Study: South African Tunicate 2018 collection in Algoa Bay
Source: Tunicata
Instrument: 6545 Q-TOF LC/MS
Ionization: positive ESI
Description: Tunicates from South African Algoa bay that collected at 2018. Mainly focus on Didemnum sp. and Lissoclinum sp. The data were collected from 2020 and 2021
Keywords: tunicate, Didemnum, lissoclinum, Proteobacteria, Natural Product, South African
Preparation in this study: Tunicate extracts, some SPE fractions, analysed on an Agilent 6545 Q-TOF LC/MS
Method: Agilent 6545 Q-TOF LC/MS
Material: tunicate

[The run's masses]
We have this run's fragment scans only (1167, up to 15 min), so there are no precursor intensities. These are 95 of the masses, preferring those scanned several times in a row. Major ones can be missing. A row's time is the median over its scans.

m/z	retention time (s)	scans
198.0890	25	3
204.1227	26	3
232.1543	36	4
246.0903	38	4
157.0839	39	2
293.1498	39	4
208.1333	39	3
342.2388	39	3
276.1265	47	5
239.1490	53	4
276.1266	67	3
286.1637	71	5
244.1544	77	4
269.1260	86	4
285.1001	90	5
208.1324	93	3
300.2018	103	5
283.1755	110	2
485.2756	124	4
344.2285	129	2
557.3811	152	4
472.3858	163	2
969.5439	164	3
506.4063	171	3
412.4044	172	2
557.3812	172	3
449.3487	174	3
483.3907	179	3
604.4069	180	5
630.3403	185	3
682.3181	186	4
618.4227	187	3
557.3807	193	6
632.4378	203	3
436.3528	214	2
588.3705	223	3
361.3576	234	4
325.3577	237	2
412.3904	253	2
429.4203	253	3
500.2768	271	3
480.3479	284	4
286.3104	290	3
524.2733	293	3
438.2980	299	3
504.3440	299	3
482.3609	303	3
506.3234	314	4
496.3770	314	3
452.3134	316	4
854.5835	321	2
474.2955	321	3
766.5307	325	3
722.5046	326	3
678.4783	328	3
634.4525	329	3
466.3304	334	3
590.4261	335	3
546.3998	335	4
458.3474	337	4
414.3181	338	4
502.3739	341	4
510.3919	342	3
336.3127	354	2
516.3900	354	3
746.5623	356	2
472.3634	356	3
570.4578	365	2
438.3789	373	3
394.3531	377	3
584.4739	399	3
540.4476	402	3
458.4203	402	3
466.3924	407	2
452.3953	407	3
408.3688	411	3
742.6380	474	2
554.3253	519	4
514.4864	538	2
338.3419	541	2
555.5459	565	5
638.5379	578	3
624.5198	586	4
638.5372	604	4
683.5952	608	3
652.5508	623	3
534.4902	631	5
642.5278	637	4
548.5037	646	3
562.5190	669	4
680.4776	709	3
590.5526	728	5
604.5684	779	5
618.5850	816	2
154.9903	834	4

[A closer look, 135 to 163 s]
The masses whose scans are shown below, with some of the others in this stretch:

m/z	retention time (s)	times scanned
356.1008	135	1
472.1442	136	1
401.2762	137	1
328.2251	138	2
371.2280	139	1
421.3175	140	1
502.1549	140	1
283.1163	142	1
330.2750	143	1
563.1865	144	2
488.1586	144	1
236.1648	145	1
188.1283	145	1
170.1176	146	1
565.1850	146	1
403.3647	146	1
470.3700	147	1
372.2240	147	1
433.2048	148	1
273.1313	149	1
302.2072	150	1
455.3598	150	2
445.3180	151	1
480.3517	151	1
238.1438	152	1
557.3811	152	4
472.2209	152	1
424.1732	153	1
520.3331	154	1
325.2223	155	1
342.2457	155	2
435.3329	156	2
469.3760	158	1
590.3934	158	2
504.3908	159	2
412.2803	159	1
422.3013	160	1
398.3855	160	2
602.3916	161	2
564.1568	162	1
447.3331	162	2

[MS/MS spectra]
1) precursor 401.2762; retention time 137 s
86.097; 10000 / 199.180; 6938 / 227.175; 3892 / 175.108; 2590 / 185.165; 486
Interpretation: C19H37N4O5+; most likely C19H36N4O5 as [M+H]+. No structure assigned. Confidence 0.98. Class: Polypeptides.
Peaks: 86.097 C5H12N+ | 175.108 C7H15N2O3+ | 185.165 C10H21N2O+ | 199.180 C11H23N2O+ | 227.175 C12H23N2O2+ (loss of C7H14N2O3)

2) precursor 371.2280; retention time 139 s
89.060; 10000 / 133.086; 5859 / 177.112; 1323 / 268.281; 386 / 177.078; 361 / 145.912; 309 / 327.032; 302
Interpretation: Octaethylene glycol, OCCOCCOCCOCCOCCOCCOCCOCCO; C16H34O9, [M+H]+. No standard was run. Confidence 0.91. Class: Organooxygen compounds.
Ranked candidates for C16H34O9 [M+H]+: Octaethylene glycol, OCCOCCOCCOCCOCCOCCOCCOCCO: 0.91 | something else: 0.09
Peaks: 89.060 C4H9O2+ (piece *CCOCCO) | 133.086 C6H13O3+ (piece *CCOCCOCCO) | 177.112 C8H17O4+ (piece *CCOCCOCCOCCO)

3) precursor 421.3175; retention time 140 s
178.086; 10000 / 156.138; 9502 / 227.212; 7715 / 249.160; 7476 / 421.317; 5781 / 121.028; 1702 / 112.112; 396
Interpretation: C23H41N4O3+; most likely C23H40N4O3 as [M+H]+. No structure assigned. Confidence 0.99. Class: Benzene and substituted derivatives.
Peaks: 121.028 C7H5O2+ | 156.138 C9H18NO+ | 178.086 C10H12NO2+ | 227.212 C13H27N2O+ (loss of C10H14N2O2) | 249.160 C14H21N2O2+ (loss of C9H20N2O) | 421.317 precursor

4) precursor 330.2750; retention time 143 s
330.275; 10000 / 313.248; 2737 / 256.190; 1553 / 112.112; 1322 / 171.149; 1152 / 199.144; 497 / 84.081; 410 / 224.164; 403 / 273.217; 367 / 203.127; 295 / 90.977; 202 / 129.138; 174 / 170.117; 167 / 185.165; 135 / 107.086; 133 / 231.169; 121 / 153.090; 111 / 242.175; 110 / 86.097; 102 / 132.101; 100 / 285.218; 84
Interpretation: C17H36N3O3+; most likely C17H35N3O3 as [M+H]+. No structure assigned. Confidence 0.92.
Ranked candidates for C17H35N3O3 [M+H]+: NCCCNCCCCNC(=O)CCCCCCCCC(=O)O (in silico): 0.12 | NCCCCNCCCNC(=O)CCCCCCCCC(=O)O (in silico): 0.03 | COC(=O)CCCCCCCC(=O)NCCCCNCCCN (in silico): 0.03 | something else: 0.82
Peaks: 84.081 C5H10N+ | 107.086 C8H11+ | 112.112 C7H14N+ | 129.138 C7H17N2+ | 153.090 C9H13O2+ | 170.117 C9H16NO2+ (loss of C8H20N2O) | 171.149 C9H19N2O+ (loss of C8H17NO2) | 185.165 C10H21N2O+ (loss of C7H15NO2) | 199.144 C10H19N2O2+ (loss of C7H17NO) | 231.169 C11H23N2O3+ (loss of C6H13N) | 242.175 C13H24NO3+ (loss of C4H12N2) | 256.190 C14H26NO3+ (loss of C3H10N2) | 273.217 C14H29N2O3+ (loss of C3H7N) | 313.248 C17H33N2O3+ (loss of NH3) | 330.275 precursor

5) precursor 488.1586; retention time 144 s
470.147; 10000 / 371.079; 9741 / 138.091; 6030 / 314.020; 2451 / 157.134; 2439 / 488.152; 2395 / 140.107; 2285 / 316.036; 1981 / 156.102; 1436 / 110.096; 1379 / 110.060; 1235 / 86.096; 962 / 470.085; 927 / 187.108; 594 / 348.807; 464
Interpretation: Precursor loses H2O to 470.147. Low-mass fragments fit 157.134 C8H17N2O+, 138.091 C8H12NO+, 110.096 C7H12N+, 86.096 C5H12N+. Candidate ion formulas, none certain: C28H23N3NaO4+ 0.15.

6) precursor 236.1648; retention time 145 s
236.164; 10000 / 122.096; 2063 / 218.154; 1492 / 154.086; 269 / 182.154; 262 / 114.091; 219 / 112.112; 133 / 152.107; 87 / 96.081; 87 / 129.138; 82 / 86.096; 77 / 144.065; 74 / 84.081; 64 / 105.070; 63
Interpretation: C14H22NO2+; most likely C14H21NO2 as [M+H]+. No structure assigned. Confidence 0.94.
Ranked candidates for C14H21NO2 [M+H]+: 6-hydroxy-N-(2-phenylethyl)hexanamide, O=C(CCCCCO)NCCc1ccccc1 (in silico): 0.08 | 6-(2-phenylethylamino)hexanoic acid, O=C(O)CCCCCNCCc1ccccc1: 0.05 | something else: 0.87
Peaks: 96.081 C6H10N+ (loss of C8H12O2) | 112.112 C7H14N+ (loss of C7H8O2) | 114.091 C6H12NO+ (loss of C8H10O) | 122.096 C8H12N+ (loss of C6H10O2) | 152.107 C9H14NO+ (loss of C5H8O) | 154.086 C8H12NO2+ (loss of C6H10) | 182.154 C11H20NO+ (loss of C3H2O) | 218.154 C14H20NO+ (loss of H2O) | 236.164 precursor

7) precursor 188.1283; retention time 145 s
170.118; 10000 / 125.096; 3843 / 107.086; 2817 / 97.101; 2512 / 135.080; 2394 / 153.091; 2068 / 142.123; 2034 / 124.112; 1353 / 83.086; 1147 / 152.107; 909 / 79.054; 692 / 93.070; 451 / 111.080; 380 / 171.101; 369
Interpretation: [M+H]+ of C9H17NO3; best candidate, uncertain: 9-amino-9-oxononanoic acid, NC(=O)CCCCCCCC(=O)O. Confidence 0.53. Class: Fatty Acyls.
Ranked candidates for C9H17NO3 [M+H]+: 9-amino-9-oxononanoic acid, NC(=O)CCCCCCCC(=O)O: 0.53 | 8-amino-7-oxononanoic acid, CC(N)C(=O)CCCCCC(=O)O: 0.07 | 8-amino-2-methyl-8-oxooctanoic acid, CC(CCCCCC(N)=O)C(=O)O: 0.05 | something else: 0.35
Peaks: 79.054 C6H7+ | 83.086 C6H11+ (loss of C3H7NO3) | 93.070 C7H9+ | 97.101 C7H13+ (loss of C2H5NO3) | 107.086 C8H11+ | 124.112 C8H14N+ (loss of CH2O2 + H2O) | 125.096 C8H13O+ (loss of CH5NO2) | 135.080 C9H11O+ (loss of 2 H2O + NH3) | 142.123 C8H16NO+ (loss of CH2O2) | 152.107 C9H14NO+ (loss of 2 H2O) | 153.091 C9H13O2+ (loss of H2O + NH3) | 170.118 C9H16NO2+ (loss of H2O)

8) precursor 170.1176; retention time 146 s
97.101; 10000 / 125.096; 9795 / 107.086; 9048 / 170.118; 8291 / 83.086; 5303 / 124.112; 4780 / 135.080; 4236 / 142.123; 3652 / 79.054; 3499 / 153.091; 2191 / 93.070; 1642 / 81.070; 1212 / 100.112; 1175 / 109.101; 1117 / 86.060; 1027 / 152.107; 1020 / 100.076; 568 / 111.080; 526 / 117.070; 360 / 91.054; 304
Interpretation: Elutes with scan 7, and together they fit one molecule, C9H17NO3, as [M+H]+ there and [M+H-H2O]+ here. So this ion is probably C9H16NO2+.
Peaks: 79.054 C6H7+ (loss of C3H9NO2) | 81.070 C6H9+ (loss of C3H7NO2) | 83.086 C6H11+ (loss of C3H5NO2) | 86.060 C4H8NO+ (loss of C5H8O) | 93.070 C7H9+ (loss of C2H7NO2) | 97.101 C7H13+ (loss of C2H3NO2) | 100.076 C5H10NO+ (loss of C4H6O) | 100.112 C6H14N+ (loss of C3H2O2) | 107.086 C8H11+ (loss of CH5NO2) | 109.101 C8H13+ (loss of CH3NO2) | 111.080 C7H11O+ (loss of C2H5NO) | 124.112 C8H14N+ (loss of CH2O2) | 125.096 C8H13O+ (loss of CH3NO) | 135.080 C9H11O+ (loss of H2O + NH3) | 142.123 C8H16NO+ (loss of CO) | 152.107 C9H14NO+ (loss of H2O) | 153.091 C9H13O2+ (loss of NH3) | 170.118 precursor

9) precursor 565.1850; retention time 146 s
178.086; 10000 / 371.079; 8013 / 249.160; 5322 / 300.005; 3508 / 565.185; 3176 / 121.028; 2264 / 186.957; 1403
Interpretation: Candidate ion formulas, none certain: C26H33N2O10S+ 0.42.

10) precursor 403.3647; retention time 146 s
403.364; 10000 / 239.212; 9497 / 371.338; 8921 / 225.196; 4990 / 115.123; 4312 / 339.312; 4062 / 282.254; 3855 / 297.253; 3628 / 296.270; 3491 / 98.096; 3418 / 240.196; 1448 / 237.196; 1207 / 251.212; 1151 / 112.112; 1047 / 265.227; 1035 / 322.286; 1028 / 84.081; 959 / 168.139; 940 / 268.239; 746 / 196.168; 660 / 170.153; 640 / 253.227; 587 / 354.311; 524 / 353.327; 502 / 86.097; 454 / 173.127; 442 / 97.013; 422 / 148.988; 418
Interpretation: Precursor loses CH4O to 371.338. Low-mass fragments fit 168.139 C10H18NO+, 115.123 C6H15N2+, 112.112 C7H14N+, 98.096 C6H12N+, 84.081 C5H10N+.

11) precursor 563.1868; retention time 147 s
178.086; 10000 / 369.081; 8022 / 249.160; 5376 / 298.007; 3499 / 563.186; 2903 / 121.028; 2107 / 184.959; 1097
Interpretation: Candidate ion formulas, none certain: C26H31N2O12+ 0.63. If right, neutral C26H30N2O12, [M+H]+. Assuming C26H31N2O12+: assigned ions: 369.081 C16H17O10+, 249.160 C14H21N2O2+, 178.086 C10H12NO2+, 121.028 C7H5O2+.

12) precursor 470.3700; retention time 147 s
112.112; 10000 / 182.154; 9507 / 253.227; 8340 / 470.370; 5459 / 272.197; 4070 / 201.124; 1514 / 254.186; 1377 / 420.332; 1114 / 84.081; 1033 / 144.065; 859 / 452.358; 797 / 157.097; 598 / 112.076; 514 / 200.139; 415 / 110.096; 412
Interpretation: Candidate ion formulas, none certain: C24H48N5O4+ 0.80. If right, neutral C24H47N5O4, [M+H]+. Assuming C24H48N5O4+: fragment formulas: 452.358 C24H46N5O3+, 420.332 C23H42N5O2+, 272.197 C13H26N3O3+, 254.186 C13H24N3O2+, 253.227 C15H29N2O+, 201.124 C9H17N2O3+, 200.139 C9H18N3O2+, 182.154 C11H20NO+, 157.097 C7H13N2O2+, 144.065 C6H10NO3+, 112.112 C7H14N+, 112.076 C6H10NO+, 110.096 C7H12N+, 84.081 C5H10N+.

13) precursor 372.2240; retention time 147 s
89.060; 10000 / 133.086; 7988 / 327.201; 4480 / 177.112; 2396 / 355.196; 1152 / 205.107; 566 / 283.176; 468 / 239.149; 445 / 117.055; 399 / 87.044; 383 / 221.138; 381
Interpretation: C15H34NO9+; most likely C15H30O9 as [M+NH4]+. No structure assigned. Confidence 0.95. Class: Carboxylic acids and derivatives.
Ranked candidates for C15H30O9 [M+NH4]+: O=C(O)CCOCCOCCOCCOCCOCCOCCO: 0.43 | COC(=O)COCCOCCOCCOCCOCCOCCO: 0.09 | something else: 0.48
Peaks: 89.060 C4H9O2+ | 133.086 C6H13O3+ | 177.112 C8H17O4+ (loss of C7H17NO5) | 239.149 C10H23O6+ (loss of C5H11NO3) | 283.176 C12H27O7+ (loss of C3H7NO2) | 327.201 C14H31O8+ (loss of CH3NO) | 355.196 C15H31O9+ (loss of NH3)

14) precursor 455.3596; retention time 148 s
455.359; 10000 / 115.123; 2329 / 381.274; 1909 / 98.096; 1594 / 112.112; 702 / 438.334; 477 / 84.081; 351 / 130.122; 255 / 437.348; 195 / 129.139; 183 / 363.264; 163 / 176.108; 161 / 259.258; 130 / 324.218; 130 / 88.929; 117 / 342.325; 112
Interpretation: Ion formula probably C24H47N4O4+. This ion alone may not settle the call. Confidence 0.57.
Peaks: 84.081 C5H10N+ | 98.096 C6H12N+ | 112.112 C7H14N+ | 115.123 C6H15N2+ | 129.139 C7H17N2+ | 130.122 C7H16NO+ | 176.108 C11H14NO+ | 324.218 C18H30NO4+ (loss of C6H17N3) | 363.264 C21H35N2O3+ | 381.274 C21H37N2O4+ (loss of C3H10N2) | 437.348 C24H45N4O3+ (loss of H2O) | 438.334 C24H44N3O4+ (loss of NH3) | 455.359 precursor

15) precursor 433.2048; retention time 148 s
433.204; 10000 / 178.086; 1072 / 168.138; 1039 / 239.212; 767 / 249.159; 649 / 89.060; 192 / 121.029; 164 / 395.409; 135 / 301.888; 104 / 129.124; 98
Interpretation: Low-mass fragments fit 168.138 C10H18NO+, 89.060 C4H9O2+. Commonly read as 89.060 (polyethylene glycol unit), though other structures fit.

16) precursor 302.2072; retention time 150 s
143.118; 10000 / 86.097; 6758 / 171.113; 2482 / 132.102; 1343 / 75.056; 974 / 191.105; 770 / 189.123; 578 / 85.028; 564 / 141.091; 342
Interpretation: C14H28N3O4+; most likely C14H27N3O4 as [M+H]+. No structure assigned. Confidence 0.98.
Ranked candidates for C14H27N3O4 [M+H]+: Gly-Ile-Ile, CCC(C)C(NC(=O)C(NC(=O)CN)C(C)CC)C(=O)O: 0.17 | Gly-Leu-Ile, CCC(C)C(NC(=O)C(CC(C)C)NC(=O)CN)C(=O)O: 0.05 | Gly-Ile-Leu, CCC(C)C(NC(=O)CN)C(=O)NC(CC(C)C)C(=O)O: 0.04 | something else: 0.74
Peaks: 75.056 C2H7N2O+ | 85.028 C4H5O2+ | 86.097 C5H12N+ | 132.102 C6H14NO2+ (loss of C8H14N2O2) | 143.118 C7H15N2O+ (loss of C7H13NO3) | 171.113 C8H15N2O2+ (loss of C6H13NO2) | 189.123 C8H17N2O3+ (loss of C6H11NO)

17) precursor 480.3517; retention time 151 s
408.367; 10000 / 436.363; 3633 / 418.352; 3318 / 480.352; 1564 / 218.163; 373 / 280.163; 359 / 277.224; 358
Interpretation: Precursor loses CO2 to 436.363. Candidate ion formulas, none certain: C28H50NO3S+ 0.16.

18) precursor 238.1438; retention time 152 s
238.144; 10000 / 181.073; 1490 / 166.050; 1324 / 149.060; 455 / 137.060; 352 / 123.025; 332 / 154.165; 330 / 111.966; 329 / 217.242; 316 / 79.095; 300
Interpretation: Ion formula probably C13H20NO3+. Confidence 0.74.
Peaks: 137.060 C8H9O2+ (loss of C5H11NO) | 149.060 C9H9O2+ (loss of C4H11NO) | 166.050 C8H8NO3+ (loss of C5H12) | 181.073 C9H11NO3+• | 238.144 precursor

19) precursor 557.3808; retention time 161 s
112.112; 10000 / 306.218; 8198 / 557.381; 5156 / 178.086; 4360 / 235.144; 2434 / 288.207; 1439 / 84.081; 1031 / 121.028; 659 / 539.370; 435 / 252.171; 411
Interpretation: C30H49N6O4+; most likely C30H48N6O4 as [M+H]+. No structure assigned. Confidence 0.99. Class: Benzene and substituted derivatives.
Ranked candidates for C30H48N6O4 [M+H]+: O=C(NCCCNCCCNCCCCNCCCNCCCNC(=O)c1ccccc1O)c1ccccc1O (in silico): 0.15 | O=C(NCCCNCCCNCCCCNCCCNCCCNC(=O)c1ccc(O)cc1)c1ccc(O)cc1 (in silico): 0.05 | something else: 0.80
Peaks: 84.081 C5H10N+ | 112.112 C7H14N+ | 121.028 C7H5O2+ | 178.086 C10H12NO2+ | 235.144 C13H19N2O2+ | 252.171 C13H22N3O2+ | 288.207 C17H26N3O+ | 306.218 C17H28N3O2+ | 539.370 C30H47N6O3+ (loss of H2O) | 557.381 precursor

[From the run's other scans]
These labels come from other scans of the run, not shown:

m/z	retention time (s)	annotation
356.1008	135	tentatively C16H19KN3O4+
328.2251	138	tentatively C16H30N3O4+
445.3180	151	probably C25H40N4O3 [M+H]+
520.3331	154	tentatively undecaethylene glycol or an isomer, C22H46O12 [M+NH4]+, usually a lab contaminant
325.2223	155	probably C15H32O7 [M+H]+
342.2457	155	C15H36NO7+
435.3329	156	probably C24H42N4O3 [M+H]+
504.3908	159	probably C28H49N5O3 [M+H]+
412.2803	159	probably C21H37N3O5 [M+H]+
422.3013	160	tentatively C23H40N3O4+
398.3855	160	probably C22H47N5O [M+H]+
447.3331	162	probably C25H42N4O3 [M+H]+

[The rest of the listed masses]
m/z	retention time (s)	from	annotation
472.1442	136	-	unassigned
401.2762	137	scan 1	probably C19H36N4O5 [M+H]+
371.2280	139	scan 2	Octaethylene glycol, C16H34O9 [M+H]+, usually a lab contaminant
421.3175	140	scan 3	probably C23H40N4O3 [M+H]+
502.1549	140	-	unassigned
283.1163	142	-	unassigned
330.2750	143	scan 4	probably C17H35N3O3 [M+H]+
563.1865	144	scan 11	unassigned
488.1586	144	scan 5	unassigned
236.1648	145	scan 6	probably C14H21NO2 [M+H]+
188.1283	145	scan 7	tentatively 9-amino-9-oxononanoic acid, C9H17NO3 [M+H]+
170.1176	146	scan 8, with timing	probably [M+H-H2O]+ of the molecule that gives 188.1283 (tentatively 9-amino-9-oxononanoic acid)
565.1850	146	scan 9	unassigned
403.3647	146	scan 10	unassigned
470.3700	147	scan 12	unassigned
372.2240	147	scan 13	probably C15H30O9 [M+NH4]+
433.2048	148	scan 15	unassigned
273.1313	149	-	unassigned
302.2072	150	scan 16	probably C14H27N3O4 [M+H]+
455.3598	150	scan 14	tentatively C24H47N4O4+
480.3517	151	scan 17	unassigned
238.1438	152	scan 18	tentatively C13H20NO3+
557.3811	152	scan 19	probably C30H48N6O4 [M+H]+
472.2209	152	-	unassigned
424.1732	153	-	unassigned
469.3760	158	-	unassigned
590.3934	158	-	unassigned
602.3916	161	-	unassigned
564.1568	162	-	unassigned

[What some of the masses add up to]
- At 145 s, 2 masses probably come from one molecule, tentatively 9-amino-9-oxononanoic acid (C9H17NO3): 188.1283 [M+H]+ and 170.1176 [M+H-H2O]+.